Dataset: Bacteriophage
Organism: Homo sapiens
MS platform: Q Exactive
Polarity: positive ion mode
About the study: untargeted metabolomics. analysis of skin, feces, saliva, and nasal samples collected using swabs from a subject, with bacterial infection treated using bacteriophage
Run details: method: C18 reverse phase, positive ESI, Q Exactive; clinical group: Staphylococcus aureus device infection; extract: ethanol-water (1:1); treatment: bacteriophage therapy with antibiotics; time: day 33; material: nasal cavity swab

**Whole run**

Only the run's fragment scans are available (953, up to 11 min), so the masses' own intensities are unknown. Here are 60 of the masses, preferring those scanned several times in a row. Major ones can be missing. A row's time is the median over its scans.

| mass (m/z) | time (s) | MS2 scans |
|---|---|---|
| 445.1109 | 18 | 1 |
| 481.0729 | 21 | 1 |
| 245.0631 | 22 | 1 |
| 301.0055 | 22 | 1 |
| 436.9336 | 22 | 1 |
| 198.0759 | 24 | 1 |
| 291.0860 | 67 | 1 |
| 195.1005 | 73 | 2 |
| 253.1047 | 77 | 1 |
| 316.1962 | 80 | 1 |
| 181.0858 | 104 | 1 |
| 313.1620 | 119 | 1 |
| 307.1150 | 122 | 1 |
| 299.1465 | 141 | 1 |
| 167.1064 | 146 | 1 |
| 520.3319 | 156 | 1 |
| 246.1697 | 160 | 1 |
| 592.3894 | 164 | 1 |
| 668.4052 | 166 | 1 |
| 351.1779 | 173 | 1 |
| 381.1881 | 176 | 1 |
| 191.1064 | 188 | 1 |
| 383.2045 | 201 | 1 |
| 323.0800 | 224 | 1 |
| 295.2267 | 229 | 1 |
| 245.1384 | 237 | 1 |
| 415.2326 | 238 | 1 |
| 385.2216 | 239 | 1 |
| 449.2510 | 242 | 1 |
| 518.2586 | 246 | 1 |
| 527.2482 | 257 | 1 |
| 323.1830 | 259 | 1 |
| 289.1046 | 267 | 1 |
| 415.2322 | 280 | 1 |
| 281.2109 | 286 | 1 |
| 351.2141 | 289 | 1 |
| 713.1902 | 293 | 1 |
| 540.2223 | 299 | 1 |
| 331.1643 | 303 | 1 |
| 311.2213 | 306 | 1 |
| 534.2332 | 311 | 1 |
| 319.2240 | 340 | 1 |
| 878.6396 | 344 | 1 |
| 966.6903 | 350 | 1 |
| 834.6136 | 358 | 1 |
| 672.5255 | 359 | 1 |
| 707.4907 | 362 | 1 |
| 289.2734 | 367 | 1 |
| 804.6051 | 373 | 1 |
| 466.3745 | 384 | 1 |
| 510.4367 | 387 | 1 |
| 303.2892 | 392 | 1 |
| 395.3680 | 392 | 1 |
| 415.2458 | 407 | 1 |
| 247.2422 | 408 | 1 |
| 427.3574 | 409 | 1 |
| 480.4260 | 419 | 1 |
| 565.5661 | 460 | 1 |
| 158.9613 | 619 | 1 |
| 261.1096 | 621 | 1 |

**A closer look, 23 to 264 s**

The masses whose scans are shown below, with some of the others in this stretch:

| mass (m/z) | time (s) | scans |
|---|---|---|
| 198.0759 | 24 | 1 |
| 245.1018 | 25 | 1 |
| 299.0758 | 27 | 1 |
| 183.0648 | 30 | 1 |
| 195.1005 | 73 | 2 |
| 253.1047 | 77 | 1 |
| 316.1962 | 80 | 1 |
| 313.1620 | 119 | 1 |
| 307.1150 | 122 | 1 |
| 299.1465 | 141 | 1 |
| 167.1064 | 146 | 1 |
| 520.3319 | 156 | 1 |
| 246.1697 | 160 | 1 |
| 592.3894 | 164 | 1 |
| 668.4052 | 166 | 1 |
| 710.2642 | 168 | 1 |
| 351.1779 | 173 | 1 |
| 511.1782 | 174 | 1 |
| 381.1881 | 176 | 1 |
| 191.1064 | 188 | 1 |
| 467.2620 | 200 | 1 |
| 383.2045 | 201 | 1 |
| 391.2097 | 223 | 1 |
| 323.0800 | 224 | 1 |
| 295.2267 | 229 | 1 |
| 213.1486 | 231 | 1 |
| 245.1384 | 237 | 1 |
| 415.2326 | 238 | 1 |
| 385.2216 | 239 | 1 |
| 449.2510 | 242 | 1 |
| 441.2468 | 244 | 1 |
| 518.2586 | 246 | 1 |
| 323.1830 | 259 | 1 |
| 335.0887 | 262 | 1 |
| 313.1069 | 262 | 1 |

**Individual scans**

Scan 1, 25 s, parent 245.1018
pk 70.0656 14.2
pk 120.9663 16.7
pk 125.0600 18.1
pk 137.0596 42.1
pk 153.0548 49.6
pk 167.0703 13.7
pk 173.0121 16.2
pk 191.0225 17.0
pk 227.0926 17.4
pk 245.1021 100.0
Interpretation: Formula only (level 4): C11H16O6, [M+H]+.
Assigned peaks:
  125.0600 = C7H9O2+
  137.0596 = C8H9O2+
  153.0548 = C8H9O3+ loss of C3H8O3
  167.0703 = C9H11O3+ loss of C2H6O3
  245.1021 = precursor

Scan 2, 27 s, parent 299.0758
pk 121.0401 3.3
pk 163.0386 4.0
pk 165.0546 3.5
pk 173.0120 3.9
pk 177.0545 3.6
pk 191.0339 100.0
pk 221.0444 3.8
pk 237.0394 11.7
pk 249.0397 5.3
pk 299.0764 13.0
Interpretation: Formula C13H14O8 ([M+H]+), rings plus double bonds: 7. No structure assigned.
Assigned peaks:
  163.0386 = C9H7O3+
  191.0339 = C10H7O4+
  237.0394 = C11H9O6+ loss of C2H6O2
  249.0397 = C12H9O6+
  299.0764 = precursor

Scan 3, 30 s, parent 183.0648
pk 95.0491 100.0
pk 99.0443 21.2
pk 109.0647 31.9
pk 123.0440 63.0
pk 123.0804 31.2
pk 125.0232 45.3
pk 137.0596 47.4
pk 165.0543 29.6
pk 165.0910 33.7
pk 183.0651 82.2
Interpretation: The ion is C9H11O4+.
Assigned peaks:
  95.0491 = C6H7O+ loss of C3H4O3
  99.0443 = C5H7O2+ loss of C4H4O2
  109.0647 = C7H9O+ loss of C2H2O3
  123.0440 = C7H7O2+ loss of C2H4O2
  125.0232 = C6H5O3+ loss of C3H6O
  137.0596 = C8H9O2+ loss of CH2O2
  165.0543 = C9H9O3+ loss of H2O
  183.0651 = precursor

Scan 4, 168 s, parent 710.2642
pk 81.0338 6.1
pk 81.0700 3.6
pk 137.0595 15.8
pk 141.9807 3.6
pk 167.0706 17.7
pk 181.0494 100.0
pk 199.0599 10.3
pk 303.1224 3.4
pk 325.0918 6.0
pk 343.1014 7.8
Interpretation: C33H44NO16+; most likely C33H40O16 as [M+NH4]+. No structure assigned. Likely class: Tannins.
Assigned peaks:
  81.0338 = C5H5O+
  137.0595 = C8H9O2+
  167.0706 = C9H11O3+
  181.0494 = C9H9O4+
  199.0599 = C9H11O5+
  325.0918 = C15H17O8+
  343.1014 = C15H19O9+

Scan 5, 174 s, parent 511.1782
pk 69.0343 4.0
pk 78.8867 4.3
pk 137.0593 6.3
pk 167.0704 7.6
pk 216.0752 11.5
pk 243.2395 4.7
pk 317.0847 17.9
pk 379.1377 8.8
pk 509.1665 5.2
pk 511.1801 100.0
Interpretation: The ion is C22H32NaO12+.
Assigned peaks:
  69.0343 = C4H5O+
  137.0593 = C8H9O2+
  167.0704 = C9H11O3+
  216.0752 = C11H13NaO3+•
  317.0847 = C11H18NaO9+
  511.1801 = precursor
Ranked candidates for C22H32O12 [M+Na]+:
  CC=Cc1cc(OC)c(OC2OC(COC3OCC(O)C(O)C3O)C(O)C(O)C2O)c(OC)c1, p=0.14
  not listed, p=0.86

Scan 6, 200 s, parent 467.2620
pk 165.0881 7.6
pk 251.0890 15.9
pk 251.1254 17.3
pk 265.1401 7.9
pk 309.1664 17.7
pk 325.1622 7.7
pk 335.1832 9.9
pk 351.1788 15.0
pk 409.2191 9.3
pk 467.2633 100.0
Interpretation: C23H40NaO8+; most likely C23H40O8 as [M+Na]+. No structure assigned.
Assigned peaks:
  165.0881 = C8H14NaO2+
  251.0890 = C11H16NaO5+
  251.1254 = C12H20NaO4+
  265.1401 = C13H22NaO4+
  309.1664 = C15H26NaO5+
  325.1622 = C15H26NaO6+
  335.1832 = C17H28NaO5+
  351.1788 = C17H28NaO6+
  409.2191 = C20H34NaO7+ loss of C3H6O
  467.2633 = precursor

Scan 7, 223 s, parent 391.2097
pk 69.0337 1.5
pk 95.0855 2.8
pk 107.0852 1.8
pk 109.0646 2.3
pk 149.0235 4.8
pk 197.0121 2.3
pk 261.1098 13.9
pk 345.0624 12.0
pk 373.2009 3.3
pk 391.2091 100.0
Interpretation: C20H32NaO6+; most likely C20H32O6 as [M+Na]+. No structure assigned. Likely class: Fatty Acyls.
Assigned peaks:
  69.0337 = C4H5O+
  95.0855 = C7H11+
  107.0852 = C8H11+
  109.0646 = C7H9O+
  149.0235 = C8H5O3+
  261.1098 = C13H18NaO4+
  391.2091 = precursor

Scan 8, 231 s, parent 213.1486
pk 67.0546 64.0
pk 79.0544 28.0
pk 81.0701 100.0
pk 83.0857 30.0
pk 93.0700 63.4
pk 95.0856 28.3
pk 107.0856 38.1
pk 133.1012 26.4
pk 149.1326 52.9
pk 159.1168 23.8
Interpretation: The ion is C12H21O3+.
Assigned peaks:
  67.0546 = C5H7+
  79.0544 = C6H7+
  81.0701 = C6H9+
  83.0857 = C6H11+
  93.0700 = C7H9+
  95.0856 = C7H11+
  107.0856 = C8H11+
  133.1012 = C10H13+
  149.1326 = C11H17+ loss of CH2O2 + H2O
  159.1168 = C12H15+ loss of 3 H2O

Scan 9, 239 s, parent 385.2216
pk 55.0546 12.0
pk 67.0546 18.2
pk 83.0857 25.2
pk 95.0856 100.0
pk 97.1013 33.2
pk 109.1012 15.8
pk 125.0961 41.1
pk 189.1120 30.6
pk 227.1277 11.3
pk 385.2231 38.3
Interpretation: Tentative composition C20H33O7+. Another ion of the same compound would help confirm this.
Assigned peaks:
  55.0546 = C4H7+
  67.0546 = C5H7+
  83.0857 = C6H11+
  95.0856 = C7H11+
  97.1013 = C7H13+
  109.1012 = C8H13+
  125.0961 = C8H13O+
  189.1120 = C9H17O4+
  227.1277 = C12H19O4+
  385.2231 = precursor

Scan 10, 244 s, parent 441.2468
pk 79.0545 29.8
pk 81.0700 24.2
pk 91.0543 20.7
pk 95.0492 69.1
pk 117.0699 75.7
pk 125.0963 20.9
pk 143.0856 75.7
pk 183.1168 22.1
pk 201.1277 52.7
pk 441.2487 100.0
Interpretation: Best formula C23H36O8 as [M+H]+; not identified further.
Assigned peaks:
  79.0545 = C6H7+
  81.0700 = C6H9+
  91.0543 = C7H7+
  95.0492 = C6H7O+
  117.0699 = C9H9+
  125.0963 = C8H13O+
  143.0856 = C11H11+
  183.1168 = C14H15+
  201.1277 = C14H17O+
  441.2487 = precursor

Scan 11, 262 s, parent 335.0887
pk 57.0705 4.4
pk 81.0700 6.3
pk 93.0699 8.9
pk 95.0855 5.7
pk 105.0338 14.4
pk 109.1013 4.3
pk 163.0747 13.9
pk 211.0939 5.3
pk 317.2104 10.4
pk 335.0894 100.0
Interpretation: The ion is C18H16NaO5+. Another ion of the same compound would help confirm this.
Assigned peaks:
  57.0705 = C4H9+
  81.0700 = C6H9+
  93.0699 = C7H9+
  95.0855 = C7H11+
  105.0338 = C7H5O+
  163.0747 = C10H11O2+
  335.0894 = precursor

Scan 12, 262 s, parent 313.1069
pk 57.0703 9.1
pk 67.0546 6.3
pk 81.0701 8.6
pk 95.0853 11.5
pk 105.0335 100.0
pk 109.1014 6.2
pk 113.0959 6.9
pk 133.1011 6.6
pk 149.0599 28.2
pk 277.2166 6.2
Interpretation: The ion is C18H17O5+.
Assigned peaks:
  57.0703 = C4H9+
  67.0546 = C5H7+
  81.0701 = C6H9+
  95.0853 = C7H11+
  105.0335 = C7H5O+
  133.1011 = C10H13+
  149.0599 = C9H9O2+

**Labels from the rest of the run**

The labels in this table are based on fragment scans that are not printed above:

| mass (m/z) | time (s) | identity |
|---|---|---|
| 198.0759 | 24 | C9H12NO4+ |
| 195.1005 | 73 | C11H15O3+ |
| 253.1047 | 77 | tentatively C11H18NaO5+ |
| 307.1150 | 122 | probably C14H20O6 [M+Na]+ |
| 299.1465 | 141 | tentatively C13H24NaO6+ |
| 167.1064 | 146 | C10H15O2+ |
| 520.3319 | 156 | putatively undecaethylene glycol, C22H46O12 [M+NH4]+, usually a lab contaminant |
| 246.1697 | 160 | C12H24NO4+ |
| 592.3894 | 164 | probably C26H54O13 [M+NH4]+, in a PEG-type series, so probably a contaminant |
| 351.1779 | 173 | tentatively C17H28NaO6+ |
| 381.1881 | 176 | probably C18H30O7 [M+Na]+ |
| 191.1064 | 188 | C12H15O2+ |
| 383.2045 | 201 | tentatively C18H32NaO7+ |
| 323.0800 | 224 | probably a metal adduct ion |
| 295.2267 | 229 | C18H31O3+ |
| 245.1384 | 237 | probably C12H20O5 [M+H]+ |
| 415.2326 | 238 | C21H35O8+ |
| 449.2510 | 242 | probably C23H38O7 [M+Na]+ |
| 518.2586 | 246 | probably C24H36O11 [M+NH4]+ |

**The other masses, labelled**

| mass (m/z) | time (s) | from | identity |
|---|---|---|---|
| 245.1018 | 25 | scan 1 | probably C11H16O6 [M+H]+ |
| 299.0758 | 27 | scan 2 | probably C13H14O8 [M+H]+ |
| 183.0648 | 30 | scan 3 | C9H11O4+ |
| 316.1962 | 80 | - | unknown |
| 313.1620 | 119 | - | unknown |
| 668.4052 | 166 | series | probably a PEG-type polymer or detergent, one of a series with steps of C2H4O |
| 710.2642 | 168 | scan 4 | probably C33H40O16 [M+NH4]+ |
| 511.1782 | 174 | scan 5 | C22H32NaO12+ |
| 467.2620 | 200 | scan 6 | probably C23H40O8 [M+Na]+ |
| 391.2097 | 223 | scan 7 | probably C20H32O6 [M+Na]+ |
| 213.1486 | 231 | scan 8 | C12H21O3+ |
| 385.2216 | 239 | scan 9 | tentatively C20H33O7+ |
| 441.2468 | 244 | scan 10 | probably C23H36O8 [M+H]+ |
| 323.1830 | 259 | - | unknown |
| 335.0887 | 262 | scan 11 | probably C18H16NaO5+ |
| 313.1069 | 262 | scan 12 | C18H17O5+ |